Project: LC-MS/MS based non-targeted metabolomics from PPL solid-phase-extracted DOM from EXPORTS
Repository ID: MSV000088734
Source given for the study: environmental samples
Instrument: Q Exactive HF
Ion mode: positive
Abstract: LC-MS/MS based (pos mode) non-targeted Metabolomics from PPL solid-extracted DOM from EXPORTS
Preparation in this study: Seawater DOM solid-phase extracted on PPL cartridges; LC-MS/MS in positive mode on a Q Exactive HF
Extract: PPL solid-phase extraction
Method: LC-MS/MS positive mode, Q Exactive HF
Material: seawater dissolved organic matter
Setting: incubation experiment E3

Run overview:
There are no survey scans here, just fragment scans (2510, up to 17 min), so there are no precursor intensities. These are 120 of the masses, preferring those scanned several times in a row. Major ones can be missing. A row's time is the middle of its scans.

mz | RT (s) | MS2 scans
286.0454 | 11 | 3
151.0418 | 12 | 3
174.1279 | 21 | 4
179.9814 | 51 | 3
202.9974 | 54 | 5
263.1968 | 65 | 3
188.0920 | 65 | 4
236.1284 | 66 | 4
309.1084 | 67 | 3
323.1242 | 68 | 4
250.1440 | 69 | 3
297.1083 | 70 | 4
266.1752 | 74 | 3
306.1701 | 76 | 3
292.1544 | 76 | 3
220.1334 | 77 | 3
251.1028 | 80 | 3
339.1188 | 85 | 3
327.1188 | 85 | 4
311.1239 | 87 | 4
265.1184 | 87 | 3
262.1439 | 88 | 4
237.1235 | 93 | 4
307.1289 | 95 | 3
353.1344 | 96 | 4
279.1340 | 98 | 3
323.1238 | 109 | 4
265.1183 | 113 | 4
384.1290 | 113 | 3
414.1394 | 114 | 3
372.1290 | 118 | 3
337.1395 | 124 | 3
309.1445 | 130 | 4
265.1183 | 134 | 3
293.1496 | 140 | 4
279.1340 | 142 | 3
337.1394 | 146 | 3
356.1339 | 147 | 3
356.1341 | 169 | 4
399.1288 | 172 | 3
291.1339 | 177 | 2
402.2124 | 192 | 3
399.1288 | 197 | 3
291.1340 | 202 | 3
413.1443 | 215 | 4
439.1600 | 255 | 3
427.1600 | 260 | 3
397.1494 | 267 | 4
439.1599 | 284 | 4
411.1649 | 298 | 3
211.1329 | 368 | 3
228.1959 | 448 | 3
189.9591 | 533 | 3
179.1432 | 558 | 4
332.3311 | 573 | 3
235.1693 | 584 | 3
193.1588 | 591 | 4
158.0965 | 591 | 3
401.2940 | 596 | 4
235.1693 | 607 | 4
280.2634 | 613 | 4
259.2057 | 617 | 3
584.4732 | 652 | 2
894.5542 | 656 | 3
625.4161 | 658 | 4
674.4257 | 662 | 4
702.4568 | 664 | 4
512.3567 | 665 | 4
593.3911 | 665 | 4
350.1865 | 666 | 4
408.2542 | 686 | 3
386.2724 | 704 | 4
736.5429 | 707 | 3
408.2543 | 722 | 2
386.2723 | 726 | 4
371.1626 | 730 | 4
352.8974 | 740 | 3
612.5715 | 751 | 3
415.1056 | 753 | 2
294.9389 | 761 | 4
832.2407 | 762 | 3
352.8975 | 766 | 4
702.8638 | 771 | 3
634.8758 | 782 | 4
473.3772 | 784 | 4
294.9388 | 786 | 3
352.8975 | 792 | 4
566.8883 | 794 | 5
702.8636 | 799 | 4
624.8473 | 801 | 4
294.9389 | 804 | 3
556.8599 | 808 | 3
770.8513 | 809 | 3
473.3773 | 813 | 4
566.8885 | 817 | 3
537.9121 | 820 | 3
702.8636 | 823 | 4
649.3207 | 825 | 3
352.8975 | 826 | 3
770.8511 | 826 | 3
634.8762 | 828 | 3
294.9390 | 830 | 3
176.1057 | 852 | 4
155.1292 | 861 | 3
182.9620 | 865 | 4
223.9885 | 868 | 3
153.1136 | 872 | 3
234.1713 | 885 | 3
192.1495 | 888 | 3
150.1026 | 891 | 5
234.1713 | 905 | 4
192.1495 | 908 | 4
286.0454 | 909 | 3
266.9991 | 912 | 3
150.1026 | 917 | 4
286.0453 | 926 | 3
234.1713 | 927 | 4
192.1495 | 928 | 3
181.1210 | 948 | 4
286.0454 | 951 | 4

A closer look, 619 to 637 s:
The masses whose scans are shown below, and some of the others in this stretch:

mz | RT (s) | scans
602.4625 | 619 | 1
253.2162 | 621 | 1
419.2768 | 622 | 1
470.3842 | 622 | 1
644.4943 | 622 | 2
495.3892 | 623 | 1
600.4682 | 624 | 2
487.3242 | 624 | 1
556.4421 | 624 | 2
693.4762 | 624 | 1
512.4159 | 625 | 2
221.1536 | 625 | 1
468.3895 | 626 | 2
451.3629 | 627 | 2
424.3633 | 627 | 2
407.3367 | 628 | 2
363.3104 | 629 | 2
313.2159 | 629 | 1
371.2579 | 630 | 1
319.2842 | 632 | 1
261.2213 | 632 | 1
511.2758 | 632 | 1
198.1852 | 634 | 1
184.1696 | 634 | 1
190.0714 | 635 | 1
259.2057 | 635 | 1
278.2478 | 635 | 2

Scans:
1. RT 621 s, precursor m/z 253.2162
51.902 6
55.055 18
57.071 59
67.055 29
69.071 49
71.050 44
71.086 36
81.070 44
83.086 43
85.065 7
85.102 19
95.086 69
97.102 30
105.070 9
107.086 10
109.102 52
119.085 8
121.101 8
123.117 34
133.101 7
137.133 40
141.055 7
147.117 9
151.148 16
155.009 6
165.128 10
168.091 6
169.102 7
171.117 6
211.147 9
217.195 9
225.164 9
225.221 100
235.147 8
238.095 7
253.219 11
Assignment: The ion is C16H29O2+. Confidence 1.00. Class: Fatty Acyls.
Fragment ions: m/z 55.055 C4H7+ | m/z 57.071 C4H9+ | m/z 67.055 C5H7+ | m/z 69.071 C5H9+ | m/z 71.050 C4H7O+ | m/z 71.086 C5H11+ | m/z 81.070 C6H9+ | m/z 83.086 C6H11+ | m/z 85.065 C5H9O+ | m/z 85.102 C6H13+ | m/z 95.086 C7H11+ | m/z 97.102 C7H13+ | m/z 105.070 C8H9+ | m/z 107.086 C8H11+ | m/z 109.102 C8H13+ | m/z 121.101 C9H13+ | m/z 123.117 C9H15+ | m/z 133.101 C10H13+ | m/z 137.133 C10H17+ | m/z 151.148 C11H19+ | m/z 165.128 C11H17O+ loss of C5H12O | m/z 217.195 C16H25+ loss of 2 H2O | m/z 225.221 C15H29O+ loss of CO | m/z 253.219 C16H29O2+ (precursor)

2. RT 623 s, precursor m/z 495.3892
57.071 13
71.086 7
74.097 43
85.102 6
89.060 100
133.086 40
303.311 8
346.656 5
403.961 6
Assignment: Ion C26H55O8+, likely [M+H]+ of C26H54O8; structure open. Confidence 0.93. Class: Organooxygen compounds.
Ranked candidates for C26H54O8 [M+H]+: Dodecylheptaglycol, CCCCCCCCCCCCOCCOCCOCCOCCOCCOCCOCCO: 0.48 | none of these: 0.52
Fragment ions: m/z 57.071 C4H9+ | m/z 71.086 C5H11+ | m/z 85.102 C6H13+ | m/z 89.060 C4H9O2+ | m/z 133.086 C6H13O3+

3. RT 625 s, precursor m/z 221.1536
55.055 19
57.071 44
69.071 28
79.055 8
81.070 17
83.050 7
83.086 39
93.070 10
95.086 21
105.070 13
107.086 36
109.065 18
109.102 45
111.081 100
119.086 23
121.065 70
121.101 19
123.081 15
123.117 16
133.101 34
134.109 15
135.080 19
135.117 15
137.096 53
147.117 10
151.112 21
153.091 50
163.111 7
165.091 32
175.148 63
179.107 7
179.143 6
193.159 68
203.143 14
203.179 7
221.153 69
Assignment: The ion is C14H21O2+. Confidence 1.00.
Fragment ions: m/z 55.055 C4H7+ | m/z 57.071 C4H9+ | m/z 69.071 C5H9+ | m/z 79.055 C6H7+ | m/z 81.070 C6H9+ | m/z 83.050 C5H7O+ | m/z 83.086 C6H11+ | m/z 93.070 C7H9+ | m/z 95.086 C7H11+ | m/z 105.070 C8H9+ | m/z 107.086 C8H11+ | m/z 109.065 C7H9O+ | m/z 109.102 C8H13+ | m/z 111.081 C7H11O+ | m/z 119.086 C9H11+ | m/z 121.065 C8H9O+ | m/z 121.101 C9H13+ | m/z 123.081 C8H11O+ loss of C6H10O | m/z 123.117 C9H15+ loss of C5H6O2 | m/z 133.101 C10H13+ loss of C4H8O2 | m/z 134.109 C10H14+• | m/z 135.080 C9H11O+ loss of C5H10O | m/z 135.117 C10H15+ loss of C4H6O2 | m/z 137.096 C9H13O+ loss of C5H8O | m/z 147.117 C11H15+ loss of C3H6O2 | m/z 151.112 C10H15O+ loss of C4H6O | m/z 153.091 C9H13O2+ loss of C5H8 | m/z 163.111 C11H15O+ loss of C3H6O | m/z 165.091 C10H13O2+ loss of C4H8 | m/z 175.148 C13H19+ loss of CH2O2 | m/z 179.107 C11H15O2+ loss of C3H6 | m/z 179.143 C12H19O+ loss of C2H2O | m/z 193.159 C13H21O+ loss of CO | m/z 203.143 C14H19O+ loss of H2O | m/z 221.153 C14H21O2+ (precursor)

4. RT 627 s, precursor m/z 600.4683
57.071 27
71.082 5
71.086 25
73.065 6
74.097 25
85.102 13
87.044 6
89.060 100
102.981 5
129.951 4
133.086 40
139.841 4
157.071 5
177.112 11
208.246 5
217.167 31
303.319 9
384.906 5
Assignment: The ion is C30H66NO10+. Confidence 1.00. Class: Organooxygen compounds.
Fragment ions: m/z 57.071 C4H9+ | m/z 71.086 C5H11+ | m/z 73.065 C4H9O+ | m/z 85.102 C6H13+ | m/z 87.044 C4H7O2+ | m/z 89.060 C4H9O2+ | m/z 133.086 C6H13O3+ | m/z 177.112 C8H17O4+

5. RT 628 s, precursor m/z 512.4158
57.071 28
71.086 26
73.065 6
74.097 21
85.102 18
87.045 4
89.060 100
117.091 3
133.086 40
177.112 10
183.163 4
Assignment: Elutes with scan 2, and the two masses fit one molecule, C26H54O8, as [M+H]+ there and [M+NH4]+ here. That would make the ion C26H58NO8+.
Fragment ions: m/z 57.071 C4H9+ | m/z 71.086 C5H11+ | m/z 73.065 C4H9O+ | m/z 85.102 C6H13+ | m/z 89.060 C4H9O2+ | m/z 133.086 C6H13O3+ | m/z 177.112 C8H17O4+

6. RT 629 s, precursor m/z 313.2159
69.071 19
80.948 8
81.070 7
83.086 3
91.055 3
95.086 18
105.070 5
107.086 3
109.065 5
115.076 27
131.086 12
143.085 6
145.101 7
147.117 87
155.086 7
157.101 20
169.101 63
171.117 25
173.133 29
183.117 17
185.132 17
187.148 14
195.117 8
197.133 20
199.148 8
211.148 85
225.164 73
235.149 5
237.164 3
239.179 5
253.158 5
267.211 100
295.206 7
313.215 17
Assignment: The ion is C21H29O2+. Confidence 1.00. Class: Prenol lipids.
Fragment ions: m/z 69.071 C5H9+ | m/z 81.070 C6H9+ | m/z 95.086 C7H11+ | m/z 105.070 C8H9+ | m/z 109.065 C7H9O+ | m/z 115.076 C6H11O2+ | m/z 131.086 C10H11+ | m/z 143.085 C11H11+ | m/z 145.101 C11H13+ | m/z 147.117 C11H15+ | m/z 155.086 C12H11+ | m/z 157.101 C12H13+ | m/z 169.101 C13H13+ | m/z 171.117 C13H15+ | m/z 173.133 C13H17+ | m/z 183.117 C14H15+ | m/z 185.132 C14H17+ | m/z 187.148 C14H19+ | m/z 195.117 C15H15+ | m/z 197.133 C15H17+ | m/z 199.148 C15H19+ | m/z 211.148 C16H19+ | m/z 225.164 C17H21+ loss of C4H8O2 | m/z 235.149 C18H19+ | m/z 239.179 C18H23+ loss of C3H6O2 | m/z 267.211 C20H27+ loss of CH2O2 | m/z 313.215 C21H29O2+ (precursor)

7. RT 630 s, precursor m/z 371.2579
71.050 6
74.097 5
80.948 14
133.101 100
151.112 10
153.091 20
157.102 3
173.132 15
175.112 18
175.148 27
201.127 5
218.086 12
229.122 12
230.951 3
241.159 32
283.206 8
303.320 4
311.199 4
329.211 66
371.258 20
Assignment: The ion is C24H35O3+. Confidence 0.95.
Fragment ions: m/z 71.050 C4H7O+ | m/z 133.101 C10H13+ | m/z 151.112 C10H15O+ | m/z 153.091 C9H13O2+ | m/z 173.132 C13H17+ | m/z 175.112 C12H15O+ | m/z 175.148 C13H19+ | m/z 201.127 C14H17O+ | m/z 229.122 C15H17O2+ | m/z 241.159 C17H21O+ | m/z 283.206 C20H27O+ loss of C4H8O2 | m/z 329.211 C21H29O3+ loss of C3H6 | m/z 371.258 C24H35O3+ (precursor)

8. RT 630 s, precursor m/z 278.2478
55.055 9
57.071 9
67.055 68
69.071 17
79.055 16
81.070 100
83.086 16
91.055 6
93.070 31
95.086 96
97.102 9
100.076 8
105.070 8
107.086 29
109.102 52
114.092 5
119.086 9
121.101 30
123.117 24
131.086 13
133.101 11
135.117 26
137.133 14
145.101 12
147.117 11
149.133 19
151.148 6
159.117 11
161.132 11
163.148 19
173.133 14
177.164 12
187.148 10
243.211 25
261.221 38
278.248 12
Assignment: The ion is C18H32NO+. Confidence 0.98. Class: Fatty Acyls.
Fragment ions: m/z 55.055 C4H7+ | m/z 57.071 C4H9+ | m/z 67.055 C5H7+ | m/z 69.071 C5H9+ | m/z 79.055 C6H7+ | m/z 81.070 C6H9+ | m/z 83.086 C6H11+ | m/z 91.055 C7H7+ | m/z 93.070 C7H9+ | m/z 95.086 C7H11+ | m/z 97.102 C7H13+ | m/z 100.076 C5H10NO+ | m/z 105.070 C8H9+ | m/z 107.086 C8H11+ | m/z 109.102 C8H13+ | m/z 114.092 C6H12NO+ | m/z 119.086 C9H11+ | m/z 121.101 C9H13+ | m/z 123.117 C9H15+ | m/z 131.086 C10H11+ | m/z 133.101 C10H13+ | m/z 135.117 C10H15+ | m/z 137.133 C10H17+ | m/z 145.101 C11H13+ | m/z 147.117 C11H15+ | m/z 149.133 C11H17+ | m/z 151.148 C11H19+ | m/z 161.132 C12H17+ | m/z 163.148 C12H19+ | m/z 177.164 C13H21+ | m/z 243.211 C18H27+ loss of H2O + NH3 | m/z 261.221 C18H29O+ loss of NH3 | m/z 278.248 C18H32NO+ (precursor)

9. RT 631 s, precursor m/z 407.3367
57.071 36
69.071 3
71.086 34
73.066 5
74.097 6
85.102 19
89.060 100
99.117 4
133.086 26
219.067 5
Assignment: C22H46O6, seen as [M+H]+. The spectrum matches Laureth-5, CCCCCCCCCCCCOCCOCCOCCOCCOCCO (MSI level 2). Branching and double-bond position are not determined by this spectrum.
Fragment ions: m/z 57.071 C4H9+ | m/z 69.071 C5H9+ | m/z 71.086 C5H11+ | m/z 73.066 C4H9O+ | m/z 85.102 C6H13+ | m/z 99.117 C7H15+

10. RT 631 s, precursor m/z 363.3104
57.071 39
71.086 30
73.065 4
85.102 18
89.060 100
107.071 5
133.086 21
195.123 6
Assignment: Neutral formula C20H42O5 ([M+H]+); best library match 3,6,9,12-Tetraoxatetracosan-1-ol, SMILES CCCCCCCCCCCCOCCOCCOCCOCCO. Chain isomers are possible.
Fragment ions: m/z 57.071 C4H9+ | m/z 71.086 C5H11+ | m/z 73.065 C4H9O+ | m/z 85.102 C6H13+ | m/z 107.071 C4H11O3+ | m/z 195.123 C8H19O5+

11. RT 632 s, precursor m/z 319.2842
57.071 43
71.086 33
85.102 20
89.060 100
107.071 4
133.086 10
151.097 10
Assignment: [M+H]+, C18H38O4, C(CCCCCCCCCCC)OCCOCCOCCO, Triethylene Glycol Monododecyl Ether [level 2] Branching and double-bond position are not determined by this spectrum.
Fragment ions: m/z 57.071 C4H9+ | m/z 71.086 C5H11+ | m/z 85.102 C6H13+ | m/z 107.071 C4H11O3+ | m/z 151.097 C6H15O4+

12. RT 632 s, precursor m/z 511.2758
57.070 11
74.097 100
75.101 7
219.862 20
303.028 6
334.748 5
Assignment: By mass alone: 74.097 C4H12N+, 57.070 C4H9+.

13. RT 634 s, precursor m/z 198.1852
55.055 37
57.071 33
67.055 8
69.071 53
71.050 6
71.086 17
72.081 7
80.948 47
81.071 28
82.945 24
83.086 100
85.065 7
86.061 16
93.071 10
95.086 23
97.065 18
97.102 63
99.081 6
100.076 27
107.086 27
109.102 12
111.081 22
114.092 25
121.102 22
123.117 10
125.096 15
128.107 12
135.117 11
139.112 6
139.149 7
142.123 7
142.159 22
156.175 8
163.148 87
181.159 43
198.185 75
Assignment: The ion is C12H24NO+. Confidence 1.00.
Fragment ions: m/z 55.055 C4H7+ | m/z 57.071 C4H9+ | m/z 67.055 C5H7+ | m/z 69.071 C5H9+ | m/z 71.050 C4H7O+ | m/z 71.086 C5H11+ | m/z 72.081 C4H10N+ | m/z 81.071 C6H9+ | m/z 83.086 C6H11+ | m/z 85.065 C5H9O+ | m/z 86.061 C4H8NO+ | m/z 93.071 C7H9+ | m/z 95.086 C7H11+ | m/z 97.065 C6H9O+ | m/z 97.102 C7H13+ | m/z 99.081 C6H11O+ loss of C6H13N | m/z 100.076 C5H10NO+ loss of C7H14 | m/z 107.086 C8H11+ | m/z 109.102 C8H13+ loss of C4H11NO | m/z 111.081 C7H11O+ loss of C5H13N | m/z 114.092 C6H12NO+ loss of C6H12 | m/z 121.102 C9H13+ | m/z 123.117 C9H15+ loss of C3H9NO | m/z 125.096 C8H13O+ loss of C4H11N | m/z 128.107 C7H14NO+ loss of C5H10 | m/z 135.117 C10H15+ | m/z 139.112 C9H15O+ loss of C3H9N | m/z 139.149 C10H19+ loss of C2H5NO | m/z 142.123 C8H16NO+ loss of C4H8 | m/z 142.159 C9H20N+ loss of C3H4O | m/z 156.175 C10H22N+ loss of C2H2O | m/z 163.148 C12H19+ loss of H2O + NH3 | m/z 181.159 C12H21O+ loss of NH3 | m/z 198.185 C12H24NO+ (precursor)

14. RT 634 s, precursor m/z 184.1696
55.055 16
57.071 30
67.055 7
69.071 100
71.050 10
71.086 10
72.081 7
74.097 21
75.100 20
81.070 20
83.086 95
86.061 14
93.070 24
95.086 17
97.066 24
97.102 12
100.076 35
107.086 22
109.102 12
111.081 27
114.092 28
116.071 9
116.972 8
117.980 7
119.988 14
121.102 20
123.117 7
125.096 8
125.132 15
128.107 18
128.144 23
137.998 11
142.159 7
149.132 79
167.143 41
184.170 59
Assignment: The ion is C11H22NO+. Confidence 0.99.
Ranked candidates for C11H23NO2 [M+H-H2O]+: 3-hydroxyundecanamide, CCCCCCCCC(O)CC(N)=O: 0.23 | none of these: 0.77
Fragment ions: m/z 55.055 C4H7+ | m/z 57.071 C4H9+ | m/z 67.055 C5H7+ | m/z 69.071 C5H9+ | m/z 71.050 C4H7O+ | m/z 71.086 C5H11+ | m/z 72.081 C4H10N+ | m/z 74.097 C4H12N+ | m/z 81.070 C6H9+ | m/z 83.086 C6H11+ | m/z 86.061 C4H8NO+ loss of C7H14 | m/z 93.070 C7H9+ | m/z 95.086 C7H11+ loss of C4H11NO | m/z 97.066 C6H9O+ loss of C5H13N | m/z 97.102 C7H13+ loss of C4H9NO | m/z 100.076 C5H10NO+ loss of C6H12 | m/z 107.086 C8H11+ | m/z 109.102 C8H13+ loss of C3H9NO | m/z 111.081 C7H11O+ loss of C4H11N | m/z 114.092 C6H12NO+ loss of C5H10 | m/z 121.102 C9H13+ | m/z 123.117 C9H15+ loss of C2H7NO | m/z 125.096 C8H13O+ loss of C3H9N | m/z 125.132 C9H17+ loss of C2H5NO | m/z 128.107 C7H14NO+ loss of C4H8 | m/z 128.144 C8H18N+ loss of C3H4O | m/z 142.159 C9H20N+ loss of C2H2O | m/z 149.132 C11H17+ loss of H2O + NH3 | m/z 167.143 C11H19O+ loss of NH3 | m/z 184.170 C11H22NO+ (precursor)

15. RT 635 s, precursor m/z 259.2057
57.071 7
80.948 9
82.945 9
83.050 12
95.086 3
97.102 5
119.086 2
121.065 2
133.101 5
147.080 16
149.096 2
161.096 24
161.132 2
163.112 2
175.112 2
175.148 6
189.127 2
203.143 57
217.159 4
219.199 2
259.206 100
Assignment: The ion is C18H27O+. Confidence 0.99.
Fragment ions: m/z 57.071 C4H9+ | m/z 83.050 C5H7O+ | m/z 95.086 C7H11+ | m/z 97.102 C7H13+ | m/z 133.101 C10H13+ | m/z 147.080 C10H11O+ | m/z 161.096 C11H13O+ loss of C7H14 | m/z 175.112 C12H15O+ loss of C6H12 | m/z 175.148 C13H19+ loss of C5H8O | m/z 203.143 C14H19O+ loss of C4H8 | m/z 217.159 C15H21O+ loss of C3H6 | m/z 259.206 C18H27O+ (precursor)

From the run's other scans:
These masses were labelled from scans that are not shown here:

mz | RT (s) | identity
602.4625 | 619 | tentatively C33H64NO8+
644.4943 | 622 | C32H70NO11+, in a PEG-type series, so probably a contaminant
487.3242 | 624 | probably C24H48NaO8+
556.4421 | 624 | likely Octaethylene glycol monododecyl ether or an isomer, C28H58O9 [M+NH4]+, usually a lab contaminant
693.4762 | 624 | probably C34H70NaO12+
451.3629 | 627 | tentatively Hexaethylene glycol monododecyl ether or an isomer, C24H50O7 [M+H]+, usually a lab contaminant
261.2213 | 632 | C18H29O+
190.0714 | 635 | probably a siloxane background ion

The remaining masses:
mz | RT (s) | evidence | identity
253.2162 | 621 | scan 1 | C16H29O2+
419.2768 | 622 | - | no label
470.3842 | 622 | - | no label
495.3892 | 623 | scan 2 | probably C26H54O8 [M+H]+, in a PEG-type series, so probably a contaminant
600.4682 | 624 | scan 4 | C30H66NO10+, in a PEG-type series, so probably a contaminant
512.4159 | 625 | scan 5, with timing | probably [M+NH4]+ of the molecule that gives 495.3892 (C26H54O8), in a PEG-type series, so probably a contaminant
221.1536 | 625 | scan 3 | C14H21O2+
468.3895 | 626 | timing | probably [M+NH4]+ of the molecule that gives 451.3629 (tentatively Hexaethylene glycol monododecyl ether or an isomer), usually a lab contaminant
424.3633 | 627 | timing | probably [M+NH4]+ of the molecule that gives 407.3367 (putatively Laureth-5 or an isomer), usually a lab contaminant
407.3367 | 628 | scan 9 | putatively Laureth-5 or an isomer, C22H46O6 [M+H]+, usually a lab contaminant
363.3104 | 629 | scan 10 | putatively 3,6,9,12-Tetraoxatetracosan-1-ol or an isomer, C20H42O5 [M+H]+, usually a lab contaminant
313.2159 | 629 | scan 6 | C21H29O2+
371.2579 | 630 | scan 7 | C24H35O3+
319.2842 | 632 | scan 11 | putatively Triethylene Glycol Monododecyl Ether or an isomer, C18H38O4 [M+H]+, usually a lab contaminant
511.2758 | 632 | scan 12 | no label
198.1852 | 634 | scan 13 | C12H24NO+
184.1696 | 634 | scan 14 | C11H22NO+
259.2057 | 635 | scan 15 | C18H27O+
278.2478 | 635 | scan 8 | C18H32NO+

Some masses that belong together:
- At 623 s, 2 masses probably come from one molecule, C26H54O8, in a PEG-type series, so probably a contaminant: 495.3892 [M+H]+ and 512.4159 [M+NH4]+.
- At 627 s, 2 masses probably come from one molecule, tentatively Hexaethylene glycol monododecyl ether or an isomer (C24H50O7), usually a lab contaminant: 451.3629 [M+H]+ and 468.3895 [M+NH4]+.
- At 628 s, 2 masses probably come from one molecule, putatively Laureth-5 or an isomer (C22H46O6), usually a lab contaminant: 407.3367 [M+H]+ and 424.3633 [M+NH4]+.